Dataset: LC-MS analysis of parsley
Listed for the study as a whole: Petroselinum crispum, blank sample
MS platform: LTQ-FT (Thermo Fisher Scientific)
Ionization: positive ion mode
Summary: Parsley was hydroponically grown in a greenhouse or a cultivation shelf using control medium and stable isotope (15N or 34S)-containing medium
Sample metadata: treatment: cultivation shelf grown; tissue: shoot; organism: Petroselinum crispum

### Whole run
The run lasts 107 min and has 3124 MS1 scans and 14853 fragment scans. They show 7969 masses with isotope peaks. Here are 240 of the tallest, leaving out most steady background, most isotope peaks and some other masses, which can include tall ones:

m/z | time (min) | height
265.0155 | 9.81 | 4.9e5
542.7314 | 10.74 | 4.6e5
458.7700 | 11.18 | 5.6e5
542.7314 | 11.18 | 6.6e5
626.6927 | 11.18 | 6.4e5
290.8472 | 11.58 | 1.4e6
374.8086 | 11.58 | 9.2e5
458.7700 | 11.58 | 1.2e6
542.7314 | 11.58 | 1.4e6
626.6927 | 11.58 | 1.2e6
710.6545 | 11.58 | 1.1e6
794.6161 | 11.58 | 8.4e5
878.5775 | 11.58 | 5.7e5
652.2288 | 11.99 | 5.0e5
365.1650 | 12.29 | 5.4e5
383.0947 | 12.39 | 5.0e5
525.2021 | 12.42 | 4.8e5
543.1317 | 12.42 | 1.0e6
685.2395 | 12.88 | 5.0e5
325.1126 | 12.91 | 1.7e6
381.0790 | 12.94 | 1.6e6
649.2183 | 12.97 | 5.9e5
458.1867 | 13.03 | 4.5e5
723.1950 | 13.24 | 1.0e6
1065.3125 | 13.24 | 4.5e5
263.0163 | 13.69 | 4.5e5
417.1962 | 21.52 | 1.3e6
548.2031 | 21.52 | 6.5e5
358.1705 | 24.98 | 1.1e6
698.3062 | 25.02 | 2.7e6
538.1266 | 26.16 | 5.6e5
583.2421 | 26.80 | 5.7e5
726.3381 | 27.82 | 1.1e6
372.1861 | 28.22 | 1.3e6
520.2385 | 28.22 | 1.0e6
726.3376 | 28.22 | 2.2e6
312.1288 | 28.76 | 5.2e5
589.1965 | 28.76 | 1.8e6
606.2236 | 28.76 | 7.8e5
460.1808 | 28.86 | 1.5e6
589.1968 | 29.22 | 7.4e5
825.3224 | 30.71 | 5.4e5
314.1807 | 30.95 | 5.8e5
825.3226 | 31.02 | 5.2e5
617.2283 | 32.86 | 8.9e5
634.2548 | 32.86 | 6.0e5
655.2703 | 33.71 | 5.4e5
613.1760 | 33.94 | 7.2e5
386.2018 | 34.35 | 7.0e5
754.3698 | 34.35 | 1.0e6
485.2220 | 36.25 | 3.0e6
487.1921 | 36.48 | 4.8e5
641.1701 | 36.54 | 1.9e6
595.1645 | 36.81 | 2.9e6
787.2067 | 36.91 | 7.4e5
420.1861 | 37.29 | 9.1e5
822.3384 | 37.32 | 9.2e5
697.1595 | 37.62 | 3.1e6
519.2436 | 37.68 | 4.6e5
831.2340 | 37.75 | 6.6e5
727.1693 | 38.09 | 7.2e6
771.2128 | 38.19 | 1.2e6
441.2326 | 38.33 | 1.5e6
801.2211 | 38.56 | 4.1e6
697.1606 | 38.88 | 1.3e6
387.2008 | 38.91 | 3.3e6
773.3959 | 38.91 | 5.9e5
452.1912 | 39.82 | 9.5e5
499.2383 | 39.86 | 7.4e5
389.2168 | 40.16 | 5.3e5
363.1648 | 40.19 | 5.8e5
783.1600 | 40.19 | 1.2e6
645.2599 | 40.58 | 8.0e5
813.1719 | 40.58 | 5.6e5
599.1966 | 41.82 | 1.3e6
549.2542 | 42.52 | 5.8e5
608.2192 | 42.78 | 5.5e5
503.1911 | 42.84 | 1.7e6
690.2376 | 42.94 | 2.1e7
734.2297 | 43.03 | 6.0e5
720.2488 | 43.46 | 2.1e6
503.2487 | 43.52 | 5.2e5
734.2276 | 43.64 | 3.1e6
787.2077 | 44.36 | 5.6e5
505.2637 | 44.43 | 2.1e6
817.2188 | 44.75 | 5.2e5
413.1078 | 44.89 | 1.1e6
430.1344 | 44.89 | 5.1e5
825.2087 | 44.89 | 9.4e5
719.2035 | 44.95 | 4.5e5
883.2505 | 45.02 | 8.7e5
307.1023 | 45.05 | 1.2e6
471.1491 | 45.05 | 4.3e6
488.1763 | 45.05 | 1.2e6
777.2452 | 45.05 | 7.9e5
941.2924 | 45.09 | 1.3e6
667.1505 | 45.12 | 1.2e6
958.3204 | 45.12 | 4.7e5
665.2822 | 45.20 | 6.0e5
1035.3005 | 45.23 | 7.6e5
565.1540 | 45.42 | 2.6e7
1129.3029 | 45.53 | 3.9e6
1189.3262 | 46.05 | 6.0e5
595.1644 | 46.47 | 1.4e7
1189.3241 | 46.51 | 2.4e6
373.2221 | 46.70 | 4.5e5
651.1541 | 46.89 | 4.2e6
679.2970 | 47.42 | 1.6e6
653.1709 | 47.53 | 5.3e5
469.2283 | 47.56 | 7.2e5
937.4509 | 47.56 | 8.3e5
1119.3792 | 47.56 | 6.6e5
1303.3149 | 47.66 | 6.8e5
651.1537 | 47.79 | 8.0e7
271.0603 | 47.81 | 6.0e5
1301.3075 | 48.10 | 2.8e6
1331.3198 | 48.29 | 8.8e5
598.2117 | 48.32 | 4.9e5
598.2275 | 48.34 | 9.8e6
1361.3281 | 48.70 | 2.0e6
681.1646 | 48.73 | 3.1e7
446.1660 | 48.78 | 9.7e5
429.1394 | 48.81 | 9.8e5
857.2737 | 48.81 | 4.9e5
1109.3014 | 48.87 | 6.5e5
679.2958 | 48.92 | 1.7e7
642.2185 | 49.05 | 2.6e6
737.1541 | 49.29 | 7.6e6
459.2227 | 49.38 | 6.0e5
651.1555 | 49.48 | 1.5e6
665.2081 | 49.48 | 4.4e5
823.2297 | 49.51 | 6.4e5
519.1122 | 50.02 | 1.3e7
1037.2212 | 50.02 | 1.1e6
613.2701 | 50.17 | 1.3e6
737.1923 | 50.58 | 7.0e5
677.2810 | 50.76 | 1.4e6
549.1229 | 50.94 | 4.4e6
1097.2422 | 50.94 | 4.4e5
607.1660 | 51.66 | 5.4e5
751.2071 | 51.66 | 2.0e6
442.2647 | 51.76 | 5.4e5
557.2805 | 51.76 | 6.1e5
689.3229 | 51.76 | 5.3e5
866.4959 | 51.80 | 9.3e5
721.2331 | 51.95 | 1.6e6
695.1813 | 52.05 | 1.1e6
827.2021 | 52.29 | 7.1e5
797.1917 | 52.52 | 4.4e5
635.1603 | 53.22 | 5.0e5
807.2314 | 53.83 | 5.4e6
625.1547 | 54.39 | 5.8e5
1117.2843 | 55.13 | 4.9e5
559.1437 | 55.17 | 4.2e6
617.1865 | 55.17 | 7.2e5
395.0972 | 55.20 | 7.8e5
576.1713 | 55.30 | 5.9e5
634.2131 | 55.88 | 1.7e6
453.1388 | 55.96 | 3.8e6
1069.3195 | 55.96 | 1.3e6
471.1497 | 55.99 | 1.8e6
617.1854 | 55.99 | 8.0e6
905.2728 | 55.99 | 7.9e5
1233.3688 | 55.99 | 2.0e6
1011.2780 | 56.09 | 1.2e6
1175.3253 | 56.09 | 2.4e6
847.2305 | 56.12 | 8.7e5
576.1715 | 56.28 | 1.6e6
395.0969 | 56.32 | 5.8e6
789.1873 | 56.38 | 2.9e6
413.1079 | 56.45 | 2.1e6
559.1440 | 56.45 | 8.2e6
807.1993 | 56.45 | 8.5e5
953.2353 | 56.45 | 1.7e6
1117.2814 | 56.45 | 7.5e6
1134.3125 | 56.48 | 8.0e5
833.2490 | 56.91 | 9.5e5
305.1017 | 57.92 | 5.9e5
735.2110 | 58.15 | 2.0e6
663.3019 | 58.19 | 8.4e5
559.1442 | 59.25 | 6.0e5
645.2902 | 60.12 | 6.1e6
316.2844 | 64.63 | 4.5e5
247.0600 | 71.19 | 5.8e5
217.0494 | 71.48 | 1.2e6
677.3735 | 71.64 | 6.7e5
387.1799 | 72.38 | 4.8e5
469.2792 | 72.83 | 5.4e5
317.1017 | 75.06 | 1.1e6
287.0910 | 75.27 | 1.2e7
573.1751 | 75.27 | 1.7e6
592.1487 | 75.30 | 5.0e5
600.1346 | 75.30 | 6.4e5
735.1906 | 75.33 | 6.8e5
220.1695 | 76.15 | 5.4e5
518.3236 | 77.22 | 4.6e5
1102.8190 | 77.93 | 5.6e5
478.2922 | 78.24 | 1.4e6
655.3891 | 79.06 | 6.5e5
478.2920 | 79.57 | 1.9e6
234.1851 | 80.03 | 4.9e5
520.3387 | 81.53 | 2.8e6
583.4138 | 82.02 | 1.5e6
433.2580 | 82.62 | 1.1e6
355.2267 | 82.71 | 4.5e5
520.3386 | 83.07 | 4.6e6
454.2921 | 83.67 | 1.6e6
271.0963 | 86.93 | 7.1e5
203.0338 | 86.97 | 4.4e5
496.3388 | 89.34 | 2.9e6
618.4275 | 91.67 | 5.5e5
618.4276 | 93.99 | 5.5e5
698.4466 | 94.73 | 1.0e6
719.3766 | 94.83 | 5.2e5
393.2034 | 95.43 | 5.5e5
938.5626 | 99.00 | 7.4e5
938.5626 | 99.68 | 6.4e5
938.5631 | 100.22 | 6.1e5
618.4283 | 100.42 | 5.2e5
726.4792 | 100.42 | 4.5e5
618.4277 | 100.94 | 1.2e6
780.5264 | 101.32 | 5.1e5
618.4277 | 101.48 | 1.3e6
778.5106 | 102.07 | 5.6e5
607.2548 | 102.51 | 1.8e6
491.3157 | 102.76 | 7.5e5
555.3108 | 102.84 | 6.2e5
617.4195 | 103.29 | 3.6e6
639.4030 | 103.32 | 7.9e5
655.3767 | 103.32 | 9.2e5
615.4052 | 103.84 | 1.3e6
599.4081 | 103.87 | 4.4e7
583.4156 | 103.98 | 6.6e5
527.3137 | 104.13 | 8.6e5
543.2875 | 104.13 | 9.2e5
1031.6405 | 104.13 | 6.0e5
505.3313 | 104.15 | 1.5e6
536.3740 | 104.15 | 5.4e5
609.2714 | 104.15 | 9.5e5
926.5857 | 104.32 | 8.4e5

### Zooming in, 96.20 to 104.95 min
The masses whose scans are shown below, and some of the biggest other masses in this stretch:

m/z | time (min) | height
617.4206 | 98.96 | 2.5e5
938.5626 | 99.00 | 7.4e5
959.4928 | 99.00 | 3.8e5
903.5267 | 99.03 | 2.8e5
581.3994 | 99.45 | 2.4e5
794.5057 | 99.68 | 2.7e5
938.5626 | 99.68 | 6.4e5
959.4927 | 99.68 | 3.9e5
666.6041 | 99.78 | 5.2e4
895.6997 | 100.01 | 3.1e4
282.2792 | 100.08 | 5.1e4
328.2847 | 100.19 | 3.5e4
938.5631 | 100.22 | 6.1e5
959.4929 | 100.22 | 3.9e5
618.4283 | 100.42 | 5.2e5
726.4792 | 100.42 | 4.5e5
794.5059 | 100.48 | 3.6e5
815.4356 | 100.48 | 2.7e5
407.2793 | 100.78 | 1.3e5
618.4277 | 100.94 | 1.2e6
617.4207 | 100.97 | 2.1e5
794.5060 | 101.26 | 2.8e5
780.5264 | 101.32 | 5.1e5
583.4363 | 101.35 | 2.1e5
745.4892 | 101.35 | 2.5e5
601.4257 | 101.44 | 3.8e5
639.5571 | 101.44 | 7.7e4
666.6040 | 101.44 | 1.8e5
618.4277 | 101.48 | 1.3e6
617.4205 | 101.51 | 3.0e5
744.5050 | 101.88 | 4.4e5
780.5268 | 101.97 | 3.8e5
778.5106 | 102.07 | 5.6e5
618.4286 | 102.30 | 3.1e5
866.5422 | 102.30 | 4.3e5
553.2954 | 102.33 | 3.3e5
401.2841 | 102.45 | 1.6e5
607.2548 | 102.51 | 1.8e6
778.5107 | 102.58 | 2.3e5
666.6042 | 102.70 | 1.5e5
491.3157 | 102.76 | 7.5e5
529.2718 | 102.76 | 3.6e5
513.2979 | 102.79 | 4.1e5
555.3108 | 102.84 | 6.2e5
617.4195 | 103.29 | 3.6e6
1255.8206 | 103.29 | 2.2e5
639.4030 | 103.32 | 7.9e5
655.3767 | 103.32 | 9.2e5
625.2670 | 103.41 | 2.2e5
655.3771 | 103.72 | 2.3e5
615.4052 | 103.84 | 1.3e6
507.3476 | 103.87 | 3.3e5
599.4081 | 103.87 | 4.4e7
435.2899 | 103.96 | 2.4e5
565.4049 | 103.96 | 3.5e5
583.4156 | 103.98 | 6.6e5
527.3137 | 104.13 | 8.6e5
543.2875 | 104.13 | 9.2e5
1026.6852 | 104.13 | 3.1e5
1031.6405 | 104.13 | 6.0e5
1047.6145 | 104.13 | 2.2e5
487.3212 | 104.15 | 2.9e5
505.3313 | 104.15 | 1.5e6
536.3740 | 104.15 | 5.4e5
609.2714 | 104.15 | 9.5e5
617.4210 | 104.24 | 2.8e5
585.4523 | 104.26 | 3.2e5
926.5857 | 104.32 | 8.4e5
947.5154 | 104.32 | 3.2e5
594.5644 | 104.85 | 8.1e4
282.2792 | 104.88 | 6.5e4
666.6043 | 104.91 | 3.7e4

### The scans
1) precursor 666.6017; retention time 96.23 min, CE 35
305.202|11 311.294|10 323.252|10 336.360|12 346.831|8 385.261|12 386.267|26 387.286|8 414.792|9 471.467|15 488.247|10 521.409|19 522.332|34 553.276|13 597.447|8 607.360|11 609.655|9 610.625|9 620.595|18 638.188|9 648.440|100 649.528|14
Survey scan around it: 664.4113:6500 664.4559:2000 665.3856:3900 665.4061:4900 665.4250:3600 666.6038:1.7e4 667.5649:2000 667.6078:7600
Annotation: Best ion formula, uncertain: C41H80NO5+. Some main peaks are unassigned, so the spectrum may be mixed.

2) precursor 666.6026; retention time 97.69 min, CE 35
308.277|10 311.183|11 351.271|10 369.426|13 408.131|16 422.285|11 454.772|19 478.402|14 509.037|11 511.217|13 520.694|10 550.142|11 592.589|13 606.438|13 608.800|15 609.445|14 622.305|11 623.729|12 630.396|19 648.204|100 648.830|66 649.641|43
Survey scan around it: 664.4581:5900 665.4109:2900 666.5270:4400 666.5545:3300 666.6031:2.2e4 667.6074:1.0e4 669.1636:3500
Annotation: Best ion formula, uncertain: C41H80NO5+. This scan alone may not settle the call. Some main peaks are unassigned, so the spectrum may be mixed.

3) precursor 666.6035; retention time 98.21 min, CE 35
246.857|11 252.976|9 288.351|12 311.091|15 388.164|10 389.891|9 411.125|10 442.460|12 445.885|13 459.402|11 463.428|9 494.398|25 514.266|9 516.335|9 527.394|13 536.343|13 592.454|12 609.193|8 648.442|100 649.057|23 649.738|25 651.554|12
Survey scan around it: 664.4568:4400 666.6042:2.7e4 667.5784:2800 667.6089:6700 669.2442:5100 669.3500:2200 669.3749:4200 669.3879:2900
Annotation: Best ion formula, uncertain: C41H80NO5+. This scan alone may not settle the call. Some main peaks are unassigned, so the spectrum may be mixed.

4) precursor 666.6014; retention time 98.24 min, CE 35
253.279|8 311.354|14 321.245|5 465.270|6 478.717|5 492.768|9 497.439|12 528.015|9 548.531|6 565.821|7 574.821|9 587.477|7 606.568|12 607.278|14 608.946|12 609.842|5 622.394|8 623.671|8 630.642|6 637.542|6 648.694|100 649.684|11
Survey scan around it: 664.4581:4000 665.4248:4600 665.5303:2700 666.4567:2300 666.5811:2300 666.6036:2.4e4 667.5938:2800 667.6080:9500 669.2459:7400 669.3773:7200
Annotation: Best ion formula, uncertain: C41H80NO5+. This scan alone may not settle the call. Some main peaks are unassigned, so the spectrum may be mixed.

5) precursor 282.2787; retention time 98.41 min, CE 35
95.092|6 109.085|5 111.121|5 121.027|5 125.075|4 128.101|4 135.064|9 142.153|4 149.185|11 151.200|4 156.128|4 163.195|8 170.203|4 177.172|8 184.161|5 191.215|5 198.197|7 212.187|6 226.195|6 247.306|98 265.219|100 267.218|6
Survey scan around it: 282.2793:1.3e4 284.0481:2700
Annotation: Best ion formula, uncertain: C18H36NO+. Some main peaks are unassigned, so the spectrum may be mixed.

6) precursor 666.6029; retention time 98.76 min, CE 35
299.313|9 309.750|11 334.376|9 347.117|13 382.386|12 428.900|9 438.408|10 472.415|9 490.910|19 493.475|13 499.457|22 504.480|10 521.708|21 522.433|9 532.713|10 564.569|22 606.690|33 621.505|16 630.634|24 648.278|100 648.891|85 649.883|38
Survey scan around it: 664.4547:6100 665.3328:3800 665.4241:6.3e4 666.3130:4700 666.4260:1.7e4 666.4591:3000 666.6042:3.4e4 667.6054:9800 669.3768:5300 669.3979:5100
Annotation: Best ion formula, uncertain: C41H80NO5+. This scan alone may not settle the call. Some main peaks are unassigned, so the spectrum may be mixed.

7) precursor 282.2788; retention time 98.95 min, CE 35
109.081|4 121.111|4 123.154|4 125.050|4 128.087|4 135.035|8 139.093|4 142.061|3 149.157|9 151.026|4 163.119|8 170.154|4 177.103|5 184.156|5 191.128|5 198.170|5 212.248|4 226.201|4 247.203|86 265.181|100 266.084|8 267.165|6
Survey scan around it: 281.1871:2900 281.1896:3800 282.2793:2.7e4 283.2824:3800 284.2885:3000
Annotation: Best ion formula, uncertain: C18H36NO+. Some main peaks are unassigned, so the spectrum may be mixed.

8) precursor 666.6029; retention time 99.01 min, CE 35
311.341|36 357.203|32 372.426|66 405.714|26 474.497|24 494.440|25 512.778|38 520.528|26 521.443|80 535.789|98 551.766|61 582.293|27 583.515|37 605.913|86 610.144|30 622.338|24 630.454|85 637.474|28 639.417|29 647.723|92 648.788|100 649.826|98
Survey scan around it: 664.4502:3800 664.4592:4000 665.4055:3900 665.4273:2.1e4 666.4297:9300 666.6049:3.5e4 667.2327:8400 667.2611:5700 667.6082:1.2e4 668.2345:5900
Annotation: Best ion formula, uncertain: C41H80NO5+. This scan alone may not settle the call. Some main peaks are unassigned, so the spectrum may be mixed.

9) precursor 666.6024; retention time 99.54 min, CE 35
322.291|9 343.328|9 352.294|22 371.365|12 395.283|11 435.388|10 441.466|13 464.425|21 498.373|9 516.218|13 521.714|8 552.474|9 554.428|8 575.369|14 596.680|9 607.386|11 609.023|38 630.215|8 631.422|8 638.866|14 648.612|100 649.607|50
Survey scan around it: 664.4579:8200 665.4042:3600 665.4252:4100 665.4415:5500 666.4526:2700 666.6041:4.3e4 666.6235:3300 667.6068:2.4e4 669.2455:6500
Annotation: Best ion formula, uncertain: C41H80NO5+. This scan alone may not settle the call. Some main peaks are unassigned, so the spectrum may be mixed.

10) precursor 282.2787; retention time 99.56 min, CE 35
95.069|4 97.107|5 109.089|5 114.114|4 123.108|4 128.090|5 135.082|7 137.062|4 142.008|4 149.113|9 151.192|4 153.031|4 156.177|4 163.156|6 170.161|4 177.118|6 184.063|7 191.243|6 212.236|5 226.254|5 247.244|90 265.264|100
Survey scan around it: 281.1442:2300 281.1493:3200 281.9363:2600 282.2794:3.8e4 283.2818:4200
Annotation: Best ion formula, uncertain: C18H36NO+. The call may need more than this one scan. Some main peaks are unassigned, so the spectrum may be mixed.

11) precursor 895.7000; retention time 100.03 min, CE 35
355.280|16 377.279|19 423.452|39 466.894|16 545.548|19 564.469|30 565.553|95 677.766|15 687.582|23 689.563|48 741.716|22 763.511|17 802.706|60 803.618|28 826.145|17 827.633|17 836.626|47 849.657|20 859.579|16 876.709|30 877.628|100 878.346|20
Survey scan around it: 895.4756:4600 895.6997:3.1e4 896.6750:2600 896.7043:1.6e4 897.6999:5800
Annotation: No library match. No formula scored well. Mass differences fit C2H6O to 849.657, C3H9N to 836.626.

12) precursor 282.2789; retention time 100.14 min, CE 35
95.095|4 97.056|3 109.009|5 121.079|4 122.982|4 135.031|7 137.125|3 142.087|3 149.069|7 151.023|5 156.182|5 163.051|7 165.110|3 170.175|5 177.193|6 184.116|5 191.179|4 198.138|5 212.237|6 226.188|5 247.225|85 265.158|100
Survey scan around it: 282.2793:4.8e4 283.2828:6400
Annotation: Best ion formula, uncertain: C18H36NO+. Some main peaks are unassigned, so the spectrum may be mixed.

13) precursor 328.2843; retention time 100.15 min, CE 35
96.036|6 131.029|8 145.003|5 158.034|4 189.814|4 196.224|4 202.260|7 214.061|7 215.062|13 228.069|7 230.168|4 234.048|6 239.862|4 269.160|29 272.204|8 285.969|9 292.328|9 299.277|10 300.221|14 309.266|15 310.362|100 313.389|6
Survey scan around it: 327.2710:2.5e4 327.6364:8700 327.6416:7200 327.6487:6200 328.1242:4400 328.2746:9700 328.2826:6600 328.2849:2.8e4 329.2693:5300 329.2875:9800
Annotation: Best ion formula, uncertain: C19H38NO3+. Some main peaks are unassigned, so the spectrum may be mixed. The spectrum may be mixed.

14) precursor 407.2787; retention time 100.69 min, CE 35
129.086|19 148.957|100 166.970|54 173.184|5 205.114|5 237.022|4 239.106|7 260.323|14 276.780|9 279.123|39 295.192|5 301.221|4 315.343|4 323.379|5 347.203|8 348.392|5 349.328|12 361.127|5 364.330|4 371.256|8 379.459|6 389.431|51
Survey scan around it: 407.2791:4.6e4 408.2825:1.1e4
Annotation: Best ion formula, uncertain: C24H39O5+. Some main peaks are unassigned, so the spectrum may be mixed.

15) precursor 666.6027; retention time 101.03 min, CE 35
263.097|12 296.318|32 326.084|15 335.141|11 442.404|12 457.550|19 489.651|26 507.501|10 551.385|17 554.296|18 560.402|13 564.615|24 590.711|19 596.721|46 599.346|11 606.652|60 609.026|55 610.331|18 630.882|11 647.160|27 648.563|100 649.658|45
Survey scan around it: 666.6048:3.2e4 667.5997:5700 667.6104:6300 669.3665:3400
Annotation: Best ion formula, uncertain: C41H80NO5+. This scan alone may not settle the call. Some main peaks are unassigned, so the spectrum may be mixed.

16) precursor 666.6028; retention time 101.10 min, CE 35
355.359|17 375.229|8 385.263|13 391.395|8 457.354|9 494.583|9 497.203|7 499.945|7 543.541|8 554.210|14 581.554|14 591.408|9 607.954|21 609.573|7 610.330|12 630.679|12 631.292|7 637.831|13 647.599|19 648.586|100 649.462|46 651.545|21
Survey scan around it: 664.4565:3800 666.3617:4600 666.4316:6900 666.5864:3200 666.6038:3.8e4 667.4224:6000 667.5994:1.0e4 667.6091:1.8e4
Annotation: Best ion formula, uncertain: C41H80NO5+. Some main peaks are unassigned, so the spectrum may be mixed.

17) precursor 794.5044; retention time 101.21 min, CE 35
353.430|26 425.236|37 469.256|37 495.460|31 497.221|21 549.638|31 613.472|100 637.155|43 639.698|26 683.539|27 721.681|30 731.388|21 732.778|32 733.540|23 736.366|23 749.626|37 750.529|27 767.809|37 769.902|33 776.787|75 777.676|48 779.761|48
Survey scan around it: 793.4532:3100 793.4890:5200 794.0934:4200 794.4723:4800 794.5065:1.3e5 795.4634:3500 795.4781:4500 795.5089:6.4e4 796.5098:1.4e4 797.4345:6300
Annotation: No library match. No formula scored well.

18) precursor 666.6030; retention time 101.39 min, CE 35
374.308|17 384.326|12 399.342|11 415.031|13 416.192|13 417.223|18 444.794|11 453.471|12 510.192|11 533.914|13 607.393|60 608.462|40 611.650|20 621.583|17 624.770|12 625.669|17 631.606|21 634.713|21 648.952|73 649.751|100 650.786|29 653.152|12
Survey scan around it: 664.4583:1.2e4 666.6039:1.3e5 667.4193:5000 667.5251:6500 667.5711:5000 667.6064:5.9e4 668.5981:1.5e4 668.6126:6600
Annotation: Best ion formula, uncertain: C41H80NO5+. This scan alone may not settle the call. Some main peaks are unassigned, so the spectrum may be mixed.

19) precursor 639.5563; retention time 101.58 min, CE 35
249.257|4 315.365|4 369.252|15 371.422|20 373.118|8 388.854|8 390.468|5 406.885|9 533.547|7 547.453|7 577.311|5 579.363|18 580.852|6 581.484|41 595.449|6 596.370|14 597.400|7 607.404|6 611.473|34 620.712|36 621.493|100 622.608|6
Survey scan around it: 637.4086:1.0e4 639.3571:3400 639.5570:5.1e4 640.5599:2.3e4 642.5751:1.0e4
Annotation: Best ion formula, uncertain: C39H75O6+. This scan alone may not settle the call. Some main peaks are unassigned, so the spectrum may be mixed.

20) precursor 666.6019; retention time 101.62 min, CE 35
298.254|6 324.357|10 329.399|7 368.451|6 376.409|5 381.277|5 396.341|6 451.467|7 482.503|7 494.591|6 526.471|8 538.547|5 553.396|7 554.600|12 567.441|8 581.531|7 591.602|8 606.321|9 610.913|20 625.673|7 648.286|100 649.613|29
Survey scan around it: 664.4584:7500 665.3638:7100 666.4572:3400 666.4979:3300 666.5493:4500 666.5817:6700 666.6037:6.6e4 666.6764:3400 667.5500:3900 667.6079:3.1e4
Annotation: Best ion formula, uncertain: C41H80NO5+. This scan alone may not settle the call. Some main peaks are unassigned, so the spectrum may be mixed.

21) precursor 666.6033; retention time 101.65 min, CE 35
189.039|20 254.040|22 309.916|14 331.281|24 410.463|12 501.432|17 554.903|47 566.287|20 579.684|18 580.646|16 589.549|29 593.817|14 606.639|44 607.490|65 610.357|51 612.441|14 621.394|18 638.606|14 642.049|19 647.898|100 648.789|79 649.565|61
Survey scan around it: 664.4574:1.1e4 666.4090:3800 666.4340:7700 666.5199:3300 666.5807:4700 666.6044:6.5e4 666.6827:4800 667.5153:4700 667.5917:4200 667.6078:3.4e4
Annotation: Best ion formula, uncertain: C41H80NO5+. This scan alone may not settle the call. Some main peaks are unassigned, so the spectrum may be mixed.

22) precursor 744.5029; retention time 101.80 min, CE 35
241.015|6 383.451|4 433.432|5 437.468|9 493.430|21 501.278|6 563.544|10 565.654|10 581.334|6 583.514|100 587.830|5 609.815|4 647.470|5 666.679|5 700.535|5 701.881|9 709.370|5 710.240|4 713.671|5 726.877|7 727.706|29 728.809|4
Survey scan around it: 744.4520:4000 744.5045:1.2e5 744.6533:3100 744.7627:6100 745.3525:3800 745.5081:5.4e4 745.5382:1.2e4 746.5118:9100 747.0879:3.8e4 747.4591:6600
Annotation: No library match. Ranked ion formulas (unconfirmed): C43H70NO9+ 0.16.

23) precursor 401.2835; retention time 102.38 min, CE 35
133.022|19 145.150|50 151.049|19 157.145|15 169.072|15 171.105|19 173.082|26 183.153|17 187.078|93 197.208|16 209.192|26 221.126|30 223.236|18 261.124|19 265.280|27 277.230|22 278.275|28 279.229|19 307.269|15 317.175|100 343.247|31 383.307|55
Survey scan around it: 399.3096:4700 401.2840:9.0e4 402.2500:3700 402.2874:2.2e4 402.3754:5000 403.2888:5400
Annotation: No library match. No formula scored well. Small ions: 157.145 C7H17N4+.

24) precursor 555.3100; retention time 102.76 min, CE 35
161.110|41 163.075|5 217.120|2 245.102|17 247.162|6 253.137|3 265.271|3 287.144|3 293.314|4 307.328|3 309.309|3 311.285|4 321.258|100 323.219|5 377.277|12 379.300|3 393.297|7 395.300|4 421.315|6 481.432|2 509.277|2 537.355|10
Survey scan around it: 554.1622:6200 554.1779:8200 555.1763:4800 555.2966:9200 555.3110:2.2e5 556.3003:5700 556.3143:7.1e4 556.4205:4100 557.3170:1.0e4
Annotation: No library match. Ranked ion formulas (unconfirmed): C28H47N2O7S+ 0.17.

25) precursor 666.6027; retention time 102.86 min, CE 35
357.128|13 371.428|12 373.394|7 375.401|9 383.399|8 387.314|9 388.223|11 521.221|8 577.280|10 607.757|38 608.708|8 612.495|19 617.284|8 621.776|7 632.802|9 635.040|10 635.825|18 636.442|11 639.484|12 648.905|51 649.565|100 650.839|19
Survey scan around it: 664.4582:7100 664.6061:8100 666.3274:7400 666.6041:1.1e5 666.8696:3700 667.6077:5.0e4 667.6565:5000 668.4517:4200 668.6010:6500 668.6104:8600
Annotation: Best ion formula, uncertain: C41H80NO5+. Some main peaks are unassigned, so the spectrum may be mixed.

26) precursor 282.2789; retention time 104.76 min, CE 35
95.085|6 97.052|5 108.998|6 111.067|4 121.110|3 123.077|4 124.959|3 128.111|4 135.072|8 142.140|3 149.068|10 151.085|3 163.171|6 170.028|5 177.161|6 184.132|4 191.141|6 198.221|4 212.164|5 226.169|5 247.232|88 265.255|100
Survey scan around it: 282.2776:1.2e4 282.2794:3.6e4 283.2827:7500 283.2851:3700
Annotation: Best ion formula, uncertain: C18H36NO+.

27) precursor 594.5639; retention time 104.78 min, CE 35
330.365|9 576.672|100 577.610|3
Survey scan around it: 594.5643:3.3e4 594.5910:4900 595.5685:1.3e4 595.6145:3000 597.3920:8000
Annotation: Reads as inorganic or metal-containing ion. This scan alone may not settle the call.

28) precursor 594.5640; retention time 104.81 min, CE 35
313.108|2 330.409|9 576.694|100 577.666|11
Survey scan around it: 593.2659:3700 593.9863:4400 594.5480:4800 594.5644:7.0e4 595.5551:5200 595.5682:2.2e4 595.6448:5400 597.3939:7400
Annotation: Reads as inorganic or metal-containing ion. This scan alone may not settle the call.

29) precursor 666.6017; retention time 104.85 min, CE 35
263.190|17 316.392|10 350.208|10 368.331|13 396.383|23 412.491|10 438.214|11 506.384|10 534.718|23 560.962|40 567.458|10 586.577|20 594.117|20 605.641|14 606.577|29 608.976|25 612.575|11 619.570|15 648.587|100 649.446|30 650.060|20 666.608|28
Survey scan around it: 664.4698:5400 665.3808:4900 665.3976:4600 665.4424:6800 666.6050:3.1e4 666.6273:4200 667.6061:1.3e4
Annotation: Best ion formula, uncertain: C41H80NO5+.

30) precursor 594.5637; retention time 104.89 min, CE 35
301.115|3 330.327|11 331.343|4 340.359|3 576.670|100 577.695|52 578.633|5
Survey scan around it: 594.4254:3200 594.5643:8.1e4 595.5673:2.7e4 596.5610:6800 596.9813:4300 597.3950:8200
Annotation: Reads as inorganic or metal-containing ion. This scan alone may not settle the call.

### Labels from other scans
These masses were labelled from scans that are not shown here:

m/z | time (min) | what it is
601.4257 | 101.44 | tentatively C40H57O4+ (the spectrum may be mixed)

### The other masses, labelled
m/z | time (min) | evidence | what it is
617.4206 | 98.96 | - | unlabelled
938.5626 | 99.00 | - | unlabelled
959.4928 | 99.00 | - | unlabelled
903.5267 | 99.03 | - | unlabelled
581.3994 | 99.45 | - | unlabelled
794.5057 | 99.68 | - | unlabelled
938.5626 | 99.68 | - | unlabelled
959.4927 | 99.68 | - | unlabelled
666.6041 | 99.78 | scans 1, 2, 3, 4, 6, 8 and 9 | tentatively C41H80NO5+ (the spectrum may be mixed)
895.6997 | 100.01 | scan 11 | unlabelled
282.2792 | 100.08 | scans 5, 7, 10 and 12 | tentatively C18H36NO+ (the spectrum may be mixed)
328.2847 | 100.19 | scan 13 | tentatively C19H38NO3+ (the spectrum may be mixed)
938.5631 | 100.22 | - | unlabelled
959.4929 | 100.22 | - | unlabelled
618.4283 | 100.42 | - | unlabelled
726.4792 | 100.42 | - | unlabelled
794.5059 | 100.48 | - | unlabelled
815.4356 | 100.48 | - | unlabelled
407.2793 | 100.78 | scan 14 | tentatively C24H39O5+ (the spectrum may be mixed)
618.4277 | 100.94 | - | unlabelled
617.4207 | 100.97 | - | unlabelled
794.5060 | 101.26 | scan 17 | unlabelled
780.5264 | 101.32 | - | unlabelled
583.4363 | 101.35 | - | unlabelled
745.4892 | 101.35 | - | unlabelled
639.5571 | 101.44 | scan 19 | tentatively C39H75O6+ (the spectrum may be mixed)
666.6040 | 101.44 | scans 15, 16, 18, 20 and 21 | tentatively C41H80NO5+ (the spectrum may be mixed)
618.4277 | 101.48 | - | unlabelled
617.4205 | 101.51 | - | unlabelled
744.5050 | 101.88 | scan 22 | unlabelled
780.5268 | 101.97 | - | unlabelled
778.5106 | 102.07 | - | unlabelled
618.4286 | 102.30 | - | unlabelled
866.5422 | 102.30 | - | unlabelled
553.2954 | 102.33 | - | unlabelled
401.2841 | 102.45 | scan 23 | unlabelled
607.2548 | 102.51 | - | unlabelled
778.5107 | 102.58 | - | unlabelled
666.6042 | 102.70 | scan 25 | tentatively C41H80NO5+ (the spectrum may be mixed)
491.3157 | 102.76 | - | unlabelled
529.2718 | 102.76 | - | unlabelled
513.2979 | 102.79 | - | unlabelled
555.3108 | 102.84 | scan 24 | unlabelled
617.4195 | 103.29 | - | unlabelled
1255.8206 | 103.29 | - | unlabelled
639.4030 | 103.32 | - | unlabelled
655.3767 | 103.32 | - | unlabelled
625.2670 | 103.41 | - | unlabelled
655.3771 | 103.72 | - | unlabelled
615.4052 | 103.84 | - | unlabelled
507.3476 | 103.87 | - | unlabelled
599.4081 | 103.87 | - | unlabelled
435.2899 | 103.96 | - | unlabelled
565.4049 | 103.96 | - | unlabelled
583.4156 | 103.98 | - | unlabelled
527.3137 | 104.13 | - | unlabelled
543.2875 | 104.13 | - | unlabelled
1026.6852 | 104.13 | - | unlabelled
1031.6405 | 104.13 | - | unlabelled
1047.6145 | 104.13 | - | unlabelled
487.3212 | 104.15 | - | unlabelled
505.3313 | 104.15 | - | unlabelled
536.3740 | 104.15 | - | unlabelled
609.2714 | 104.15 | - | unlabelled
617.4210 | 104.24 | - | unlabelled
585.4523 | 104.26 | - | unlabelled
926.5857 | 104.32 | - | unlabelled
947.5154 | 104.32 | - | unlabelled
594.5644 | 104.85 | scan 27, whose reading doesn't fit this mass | unlabelled
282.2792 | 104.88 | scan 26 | tentatively C18H36NO+
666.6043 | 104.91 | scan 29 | tentatively C41H80NO5+